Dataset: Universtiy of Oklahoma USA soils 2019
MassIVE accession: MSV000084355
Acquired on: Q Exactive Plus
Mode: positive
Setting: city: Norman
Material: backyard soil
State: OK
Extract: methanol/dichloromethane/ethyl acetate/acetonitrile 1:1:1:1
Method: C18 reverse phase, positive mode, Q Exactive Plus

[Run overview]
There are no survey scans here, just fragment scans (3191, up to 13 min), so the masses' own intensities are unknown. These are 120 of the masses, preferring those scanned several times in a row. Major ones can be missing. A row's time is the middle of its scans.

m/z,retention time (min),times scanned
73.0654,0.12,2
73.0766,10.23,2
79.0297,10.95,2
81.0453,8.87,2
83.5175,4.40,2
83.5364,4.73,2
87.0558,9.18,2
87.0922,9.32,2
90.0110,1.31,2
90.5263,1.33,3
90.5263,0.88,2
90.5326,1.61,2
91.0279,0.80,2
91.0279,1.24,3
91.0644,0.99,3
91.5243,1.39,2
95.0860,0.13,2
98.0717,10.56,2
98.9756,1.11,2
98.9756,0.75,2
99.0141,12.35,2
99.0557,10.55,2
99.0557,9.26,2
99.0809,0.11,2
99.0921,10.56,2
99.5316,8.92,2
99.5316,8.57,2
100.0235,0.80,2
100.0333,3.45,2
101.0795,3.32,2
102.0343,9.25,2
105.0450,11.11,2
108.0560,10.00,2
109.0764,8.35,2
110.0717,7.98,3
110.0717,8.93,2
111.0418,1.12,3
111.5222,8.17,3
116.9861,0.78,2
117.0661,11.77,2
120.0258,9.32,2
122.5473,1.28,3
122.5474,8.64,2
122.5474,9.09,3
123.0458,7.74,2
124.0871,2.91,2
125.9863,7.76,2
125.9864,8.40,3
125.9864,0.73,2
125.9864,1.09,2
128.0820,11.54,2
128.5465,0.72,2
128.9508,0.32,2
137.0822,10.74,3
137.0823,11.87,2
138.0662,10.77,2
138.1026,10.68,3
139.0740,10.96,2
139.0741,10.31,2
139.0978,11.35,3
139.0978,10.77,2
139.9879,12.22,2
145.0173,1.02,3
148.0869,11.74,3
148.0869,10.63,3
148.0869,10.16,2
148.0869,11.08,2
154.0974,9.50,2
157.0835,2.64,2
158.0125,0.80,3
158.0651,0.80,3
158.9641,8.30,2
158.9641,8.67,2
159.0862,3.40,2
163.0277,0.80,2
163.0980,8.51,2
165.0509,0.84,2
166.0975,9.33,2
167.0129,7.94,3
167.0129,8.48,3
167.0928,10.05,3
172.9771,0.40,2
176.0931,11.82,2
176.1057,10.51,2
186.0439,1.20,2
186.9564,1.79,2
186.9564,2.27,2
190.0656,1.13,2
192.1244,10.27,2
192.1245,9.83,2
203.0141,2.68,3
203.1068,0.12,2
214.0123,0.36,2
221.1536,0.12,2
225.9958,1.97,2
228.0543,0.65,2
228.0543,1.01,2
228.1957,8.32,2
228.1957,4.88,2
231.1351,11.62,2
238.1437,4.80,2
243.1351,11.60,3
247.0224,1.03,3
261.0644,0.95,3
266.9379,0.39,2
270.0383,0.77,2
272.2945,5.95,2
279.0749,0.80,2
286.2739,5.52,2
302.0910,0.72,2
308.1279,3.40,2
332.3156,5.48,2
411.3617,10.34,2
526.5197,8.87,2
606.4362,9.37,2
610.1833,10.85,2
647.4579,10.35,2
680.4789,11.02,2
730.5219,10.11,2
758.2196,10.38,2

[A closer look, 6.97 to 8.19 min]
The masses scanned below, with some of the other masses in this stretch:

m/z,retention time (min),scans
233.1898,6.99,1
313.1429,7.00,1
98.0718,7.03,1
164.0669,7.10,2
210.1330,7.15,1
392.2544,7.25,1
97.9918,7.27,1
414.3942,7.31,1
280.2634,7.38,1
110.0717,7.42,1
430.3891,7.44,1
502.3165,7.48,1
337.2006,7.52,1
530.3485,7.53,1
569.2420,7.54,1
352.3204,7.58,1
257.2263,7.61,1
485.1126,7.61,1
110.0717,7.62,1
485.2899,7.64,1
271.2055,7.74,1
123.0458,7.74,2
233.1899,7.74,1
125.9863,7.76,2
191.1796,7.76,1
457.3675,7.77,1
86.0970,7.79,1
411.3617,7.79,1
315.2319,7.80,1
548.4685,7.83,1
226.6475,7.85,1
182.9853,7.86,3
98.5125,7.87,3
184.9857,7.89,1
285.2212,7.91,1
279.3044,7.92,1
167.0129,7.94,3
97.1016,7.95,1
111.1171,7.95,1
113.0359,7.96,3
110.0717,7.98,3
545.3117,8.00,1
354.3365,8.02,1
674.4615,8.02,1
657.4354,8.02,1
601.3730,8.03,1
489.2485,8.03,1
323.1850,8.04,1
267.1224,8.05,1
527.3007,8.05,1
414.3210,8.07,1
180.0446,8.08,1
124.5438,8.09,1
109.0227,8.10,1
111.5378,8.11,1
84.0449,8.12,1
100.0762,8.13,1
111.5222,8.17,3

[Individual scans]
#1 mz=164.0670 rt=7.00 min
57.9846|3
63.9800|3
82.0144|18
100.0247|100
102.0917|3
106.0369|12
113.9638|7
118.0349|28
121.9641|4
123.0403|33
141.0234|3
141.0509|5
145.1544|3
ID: Probably not a sample metabolite as such: magnesium adduct ion, MgC6H10N3O+.

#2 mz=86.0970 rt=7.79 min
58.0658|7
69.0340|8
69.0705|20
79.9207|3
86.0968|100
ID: Ion C5H12N+, likely [M+H]+ of C5H11N; structure open.
Possible structures for C5H11N [M+H]+ (probability): Piperidine, C1CCNCC1 41% | 3-methylbutan-1-imine, CC(C)CC=N 10% | 2-methylbutan-1-imine, CCC(C)C=N 4% | other 45%
Assigned peaks: 58.0658: C3H8N+ (loss of C2H4) | 69.0705: C5H9+ (loss of NH3) | 86.0968: precursor

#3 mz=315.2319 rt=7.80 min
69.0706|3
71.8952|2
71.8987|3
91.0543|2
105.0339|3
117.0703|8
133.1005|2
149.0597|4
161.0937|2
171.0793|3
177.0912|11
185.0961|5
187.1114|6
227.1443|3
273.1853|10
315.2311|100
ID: Ion C21H31O2+, likely [M+H]+ of C21H30O2; structure open. Likely class: Prenol lipids.
Possible structures for C21H30O2 [M+H]+ (probability): O-Methyl sugiyl ether, COc1cc2c(cc1C(C)C)C(=O)CC1C(C)(C)CCCC21C 25% | COC1=CC2C(C)(C)CCCC2(C)c2ccc(O)c(C(C)C)c21 18% | CC(C)c1cc2c(cc1OC=O)C1(C)CCCC(C)(C)C1CC2 15% | CC(C)c1c(O)c(C=O)cc2c1CCC1C(C)(C)CCCC21C 9% | COc1cc2c(cc1C(C)C)C(=O)CC1C(CCCC1(C)C)C2 5% | other 28%
Assigned peaks: 69.0706: C5H9+ | 91.0543: C7H7+ | 105.0339: C7H5O+ | 117.0703: C9H9+ (loss of C12H22O2) | 133.1005: C10H13+ (loss of C11H18O2) | 149.0597: C9H9O2+ (loss of C12H22) | 177.0912: C11H13O2+ (loss of C10H18) | 185.0961: C13H13O+ (loss of C8H18O) | 187.1114: C13H15O+ (loss of C8H16O) | 227.1443: C16H19O+ (loss of C5H12O) | 273.1853: C18H25O2+ (loss of C3H6) | 315.2311: precursor

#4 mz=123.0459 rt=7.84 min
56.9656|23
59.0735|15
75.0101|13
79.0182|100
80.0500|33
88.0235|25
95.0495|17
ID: Small ions: 95.0495 C6H7O+, 79.0182 C5H3O+.

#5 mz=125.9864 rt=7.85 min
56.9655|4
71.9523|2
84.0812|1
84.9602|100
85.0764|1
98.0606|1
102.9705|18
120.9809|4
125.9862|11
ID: Probably not a sample metabolite as such: calcium adduct ion, CaC3H4NO2+.

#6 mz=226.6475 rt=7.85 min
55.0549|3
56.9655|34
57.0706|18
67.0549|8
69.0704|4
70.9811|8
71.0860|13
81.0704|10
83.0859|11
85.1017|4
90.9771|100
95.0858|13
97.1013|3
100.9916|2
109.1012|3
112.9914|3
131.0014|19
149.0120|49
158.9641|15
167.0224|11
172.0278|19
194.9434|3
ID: Unknown.

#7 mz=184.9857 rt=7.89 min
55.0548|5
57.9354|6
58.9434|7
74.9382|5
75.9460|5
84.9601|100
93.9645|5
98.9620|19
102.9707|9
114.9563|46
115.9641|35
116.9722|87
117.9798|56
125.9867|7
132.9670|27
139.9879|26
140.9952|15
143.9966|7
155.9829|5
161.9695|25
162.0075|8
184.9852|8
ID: Reads as inorganic or metal-containing ion.

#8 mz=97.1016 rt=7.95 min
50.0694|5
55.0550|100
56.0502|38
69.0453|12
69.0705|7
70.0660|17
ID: Neutral losses: C3H6 to 55.0550. Small ions: 69.0705 C5H9+, 55.0550 C4H7+.

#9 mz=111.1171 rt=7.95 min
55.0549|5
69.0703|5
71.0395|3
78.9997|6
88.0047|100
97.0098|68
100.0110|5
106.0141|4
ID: The ion is C8H15+. A better scan would help confirm this. Some main peaks are unassigned, so the spectrum may be mixed.

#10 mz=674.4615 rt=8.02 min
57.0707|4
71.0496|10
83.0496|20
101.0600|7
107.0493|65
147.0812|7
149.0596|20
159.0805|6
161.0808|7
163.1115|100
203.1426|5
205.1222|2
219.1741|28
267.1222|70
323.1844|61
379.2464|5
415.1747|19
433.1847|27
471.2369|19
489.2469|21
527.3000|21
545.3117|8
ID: Likely CC(C)(C)c1cc(CCC(=O)OCC(CO)(CO)COC(=O)CCc2cc(C(C)(C)C)c(O)c(C(C)(C)C)c2)cc(C(C)(C)C)c1O (C39H60O8, [M+NH4]+).
Possible structures for C39H60O8 [M+NH4]+ (probability): CC(C)(C)c1cc(CCC(=O)OCC(CO)(CO)COC(=O)CCc2cc(C(C)(C)C)c(O)c(C(C)(C)C)c2)cc(C(C)(C)C)c1O 76% | other 24%
Assigned peaks: 57.0707: C4H9+ | 71.0496: C4H7O+ | 83.0496: C5H7O+ | 101.0600: C5H9O2+ | 107.0493: C7H7O+ hydroxybenzyl | 147.0812: C10H11O+ | 149.0596: C9H9O2+ | 159.0805: C11H11O+ | 161.0808: C7H13O4+ | 163.1115: C11H15O+ | 203.1426: C14H19O+ | 219.1741: C15H23O+ | 267.1222: C14H19O5+ | 323.1844: C18H27O5+ | 433.1847: C23H29O8+ | 489.2469: C27H37O8+ (loss of C12H27N) | 545.3117: C31H45O8+ (loss of C8H19N)

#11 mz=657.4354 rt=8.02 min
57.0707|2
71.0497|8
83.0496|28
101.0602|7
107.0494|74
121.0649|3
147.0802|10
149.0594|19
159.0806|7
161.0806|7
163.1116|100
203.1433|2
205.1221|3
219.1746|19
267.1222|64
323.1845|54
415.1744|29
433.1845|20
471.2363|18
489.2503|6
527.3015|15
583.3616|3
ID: Comes out with scan 10, and together they fit one molecule, C39H60O8, as [M+NH4]+ there and [M+H]+ here. Likely CC(C)(C)c1cc(CCC(=O)OCC(CO)(CO)COC(=O)CCc2cc(C(C)(C)C)c(O)c(C(C)(C)C)c2)cc(C(C)(C)C)c1O (C39H60O8, [M+H]+).
Possible structures for C39H60O8 [M+H]+ (probability): CC(C)(C)c1cc(CCC(=O)OCC(CO)(CO)COC(=O)CCc2cc(C(C)(C)C)c(O)c(C(C)(C)C)c2)cc(C(C)(C)C)c1O 72% | other 28%
Assigned peaks: 71.0497: C4H7O+ | 83.0496: C5H7O+ | 101.0602: C5H9O2+ | 107.0494: C7H7O+ hydroxybenzyl | 147.0802: C10H11O+ | 149.0594: C9H9O2+ | 159.0806: C11H11O+ | 161.0806: C7H13O4+ | 163.1116: C11H15O+ | 219.1746: C15H23O+ | 267.1222: C14H19O5+ | 323.1845: C18H27O5+ | 415.1744: C23H27O7+ | 433.1845: C23H29O8+ | 471.2363: C27H35O7+ (loss of C12H26O) | 489.2503: C27H37O8+ (loss of C12H24) | 527.3015: C31H43O7+ (loss of C8H18O)

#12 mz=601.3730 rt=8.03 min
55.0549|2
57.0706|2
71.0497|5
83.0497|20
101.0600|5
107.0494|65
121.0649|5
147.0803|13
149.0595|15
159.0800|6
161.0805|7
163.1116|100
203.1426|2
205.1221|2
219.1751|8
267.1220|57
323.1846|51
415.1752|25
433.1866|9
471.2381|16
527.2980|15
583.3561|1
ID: Tentative composition C35H53O8+.
Possible structures for C35H52O8 [M+H]+ (probability): CC(C)(C)c1cc(CCC(=O)OCC(CO)(CO)COC(=O)CCc2cc(C(C)(C)C)c(O)c(C(C)(C)C)c2)ccc1O (in silico) 16% | other 84%
Assigned peaks: 71.0497: C4H7O+ | 83.0497: C5H7O+ | 101.0600: C5H9O2+ | 107.0494: C7H7O+ | 121.0649: C8H9O+ | 147.0803: C10H11O+ | 149.0595: C9H9O2+ | 159.0800: C11H11O+ | 161.0805: C7H13O4+ | 163.1116: C11H15O+ | 219.1751: C15H23O+ | 267.1220: C14H19O5+ | 323.1846: C18H27O5+ | 415.1752: C23H27O7+ (loss of C12H26O) | 433.1866: C23H29O8+ (loss of C12H24) | 471.2381: C27H35O7+ (loss of C8H18O)

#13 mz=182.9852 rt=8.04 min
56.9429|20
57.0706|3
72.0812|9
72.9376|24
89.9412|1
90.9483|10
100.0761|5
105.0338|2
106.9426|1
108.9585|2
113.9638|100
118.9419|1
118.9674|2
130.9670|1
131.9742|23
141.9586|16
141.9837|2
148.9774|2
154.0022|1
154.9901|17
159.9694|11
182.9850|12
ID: Reads as inorganic or metal-containing ion.

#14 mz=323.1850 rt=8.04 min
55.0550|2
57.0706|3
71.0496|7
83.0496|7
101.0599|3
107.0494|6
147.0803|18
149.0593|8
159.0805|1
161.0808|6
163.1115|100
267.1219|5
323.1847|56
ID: Tentative composition C18H27O5+.
Possible structures for C18H26O5 [M+H]+ (probability): CC(C)(C)c1cc(CCC(=O)OCC2(CO)COC2)ccc1O (in silico) 14% | other 86%
Assigned peaks: 71.0496: C4H7O+ | 83.0496: C5H7O+ | 107.0494: C7H7O+ | 147.0803: C10H11O+ (loss of C8H16O4) | 149.0593: C9H9O2+ (loss of C9H18O3) | 161.0808: C7H13O4+ (loss of C11H14O) | 163.1115: C11H15O+ (loss of C7H12O4) | 267.1219: C14H19O5+ (loss of C4H8) | 323.1847: precursor

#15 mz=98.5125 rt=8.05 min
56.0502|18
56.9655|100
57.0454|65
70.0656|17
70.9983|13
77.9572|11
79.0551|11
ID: Not annotated.

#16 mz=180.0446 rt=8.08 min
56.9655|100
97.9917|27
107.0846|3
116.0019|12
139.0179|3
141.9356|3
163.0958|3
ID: Probably not a sample metabolite as such: calcium adduct ion, CaC6H10N3O+.

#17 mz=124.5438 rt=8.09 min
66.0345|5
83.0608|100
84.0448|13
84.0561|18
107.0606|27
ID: No confident match or formula.

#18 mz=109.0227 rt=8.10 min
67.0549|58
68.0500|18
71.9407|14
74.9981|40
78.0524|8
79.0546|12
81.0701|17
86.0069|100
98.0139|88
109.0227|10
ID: No annotation.

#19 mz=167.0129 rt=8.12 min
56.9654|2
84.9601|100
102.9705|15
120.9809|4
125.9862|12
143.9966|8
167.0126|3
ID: Probably not a sample metabolite as such: calcium adduct ion, CaC5H7N2O2+.

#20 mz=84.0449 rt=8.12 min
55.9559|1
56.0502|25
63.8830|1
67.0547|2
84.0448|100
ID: The ion is C4H6NO+. A better scan would help confirm this.
Assigned peaks: 56.0502: C3H6N+ (loss of CO) | 84.0448: precursor

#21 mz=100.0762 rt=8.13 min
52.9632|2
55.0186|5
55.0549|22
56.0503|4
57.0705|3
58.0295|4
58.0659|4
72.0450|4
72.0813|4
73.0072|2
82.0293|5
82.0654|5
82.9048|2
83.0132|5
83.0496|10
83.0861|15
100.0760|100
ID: Ion C5H10NO+, likely [M+H]+ of C5H9NO; structure open.
Assigned peaks: 55.0186: C3H3O+ (loss of C2H7N) | 55.0549: C4H7+ (loss of CH3NO) | 56.0503: C3H6N+ (loss of C2H4O) | 57.0705: C4H9+ (loss of HNCO) | 58.0295: C2H4NO+ (loss of C3H6) | 58.0659: C3H8N+ (loss of C2H2O) | 72.0450: C3H6NO+ (loss of C2H4) | 72.0813: C4H10N+ (loss of CO) | 82.0654: C5H8N+ (loss of H2O) | 83.0496: C5H7O+ (loss of NH3) | 100.0760: precursor

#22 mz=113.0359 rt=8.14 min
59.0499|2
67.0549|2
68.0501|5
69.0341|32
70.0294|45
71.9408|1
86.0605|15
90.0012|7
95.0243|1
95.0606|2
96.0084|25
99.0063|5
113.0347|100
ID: [M+H]+ of C4H4N2O2; best candidate, uncertain: Uracil, O=c1cc[nH]c(=O)[nH]1.
Possible structures for C4H4N2O2 [M+H]+ (probability): Uracil, O=c1cc[nH]c(=O)[nH]1 52% | other 48%
Assigned peaks: 70.0294: C3H4NO+ (loss of HNCO) | 96.0084: C4H2NO2+ (loss of NH3) | 113.0347: precursor

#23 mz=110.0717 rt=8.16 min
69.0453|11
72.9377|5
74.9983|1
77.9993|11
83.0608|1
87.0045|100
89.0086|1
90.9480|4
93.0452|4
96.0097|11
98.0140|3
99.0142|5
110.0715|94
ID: Ion C5H8N3+, likely [M+H]+ of C5H7N3; structure open.

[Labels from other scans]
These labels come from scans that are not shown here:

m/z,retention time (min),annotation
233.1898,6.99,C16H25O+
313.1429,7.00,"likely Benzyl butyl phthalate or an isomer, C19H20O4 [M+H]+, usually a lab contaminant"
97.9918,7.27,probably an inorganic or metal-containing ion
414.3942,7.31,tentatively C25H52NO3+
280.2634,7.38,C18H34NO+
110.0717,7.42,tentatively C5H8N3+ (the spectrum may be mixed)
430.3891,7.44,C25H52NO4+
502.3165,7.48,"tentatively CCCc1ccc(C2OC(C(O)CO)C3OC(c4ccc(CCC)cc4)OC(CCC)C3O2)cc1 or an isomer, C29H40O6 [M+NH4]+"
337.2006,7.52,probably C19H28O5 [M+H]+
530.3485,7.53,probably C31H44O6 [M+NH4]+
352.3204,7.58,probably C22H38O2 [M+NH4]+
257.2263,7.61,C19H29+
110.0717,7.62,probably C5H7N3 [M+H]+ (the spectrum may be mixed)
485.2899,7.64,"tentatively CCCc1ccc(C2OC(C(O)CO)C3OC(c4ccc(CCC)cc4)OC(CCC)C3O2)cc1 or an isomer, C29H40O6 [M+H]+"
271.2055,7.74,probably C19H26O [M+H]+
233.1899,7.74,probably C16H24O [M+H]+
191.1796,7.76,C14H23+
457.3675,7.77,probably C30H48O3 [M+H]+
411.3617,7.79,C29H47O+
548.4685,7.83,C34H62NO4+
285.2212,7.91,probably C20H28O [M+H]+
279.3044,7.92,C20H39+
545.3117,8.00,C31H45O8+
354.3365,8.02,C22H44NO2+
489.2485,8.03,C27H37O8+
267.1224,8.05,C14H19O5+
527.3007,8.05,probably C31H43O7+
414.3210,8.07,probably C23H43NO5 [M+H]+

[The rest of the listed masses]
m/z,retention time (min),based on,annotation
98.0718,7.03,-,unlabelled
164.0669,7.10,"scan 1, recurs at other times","probably a magnesium adduct ion (perhaps background, or a peak's tail)"
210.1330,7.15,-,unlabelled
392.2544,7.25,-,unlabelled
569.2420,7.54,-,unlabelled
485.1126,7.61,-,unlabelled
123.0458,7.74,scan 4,unlabelled
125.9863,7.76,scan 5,probably a calcium adduct ion
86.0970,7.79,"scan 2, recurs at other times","probably C5H11N [M+H]+ (perhaps background, or a peak's tail)"
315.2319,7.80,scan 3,probably C21H30O2 [M+H]+
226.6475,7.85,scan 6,unlabelled
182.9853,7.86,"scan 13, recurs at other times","probably an inorganic or metal-containing ion (perhaps background, or a peak's tail)"
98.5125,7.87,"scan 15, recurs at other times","unlabelled (perhaps background, or a peak's tail)"
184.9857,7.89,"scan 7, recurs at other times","probably an inorganic or metal-containing ion (perhaps background, or a peak's tail)"
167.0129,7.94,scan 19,probably a calcium adduct ion
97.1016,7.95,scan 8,unlabelled
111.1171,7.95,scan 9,probably C8H15+ (the spectrum may be mixed)
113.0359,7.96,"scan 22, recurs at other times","tentatively Uracil, C4H4N2O2 [M+H]+ (perhaps background, or a peak's tail)"
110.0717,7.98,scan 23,probably C5H7N3 [M+H]+
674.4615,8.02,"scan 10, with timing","probably [M+NH4]+ of the molecule that gives 657.4354 (C39H60O8), usually a lab contaminant"
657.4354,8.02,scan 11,"likely CC(C)(C)c1cc(CCC(=O)OCC(CO)(CO)COC(=O)CCc2cc(C(C)(C)C)c(O)c(C(C)(C)C)c2)cc(C(C)(C)C)c1O, C39H60O8 [M+H]+, usually a lab contaminant"
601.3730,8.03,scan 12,tentatively C35H53O8+
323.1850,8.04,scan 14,tentatively C18H27O5+
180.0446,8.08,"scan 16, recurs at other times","probably a calcium adduct ion (perhaps background, or a peak's tail)"
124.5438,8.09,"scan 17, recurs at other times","unlabelled (perhaps background, or a peak's tail)"
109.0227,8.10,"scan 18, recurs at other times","unlabelled (perhaps background, or a peak's tail)"
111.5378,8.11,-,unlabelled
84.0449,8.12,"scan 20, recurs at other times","probably C4H6NO+ (perhaps background, or a peak's tail)"
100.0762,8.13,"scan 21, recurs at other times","probably C5H9NO [M+H]+ (perhaps background, or a peak's tail)"
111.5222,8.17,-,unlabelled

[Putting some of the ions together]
- At 8.02 min, 2 masses probably come from one molecule, likely CC(C)(C)c1cc(CCC(=O)OCC(CO)(CO)COC(=O)CCc2cc(C(C)(C)C)c(O)c(C(C)(C)C)c2)cc(C(C)(C)C)c1O (C39H60O8), usually a lab contaminant: 657.4354 [M+H]+ and 674.4615 [M+NH4]+.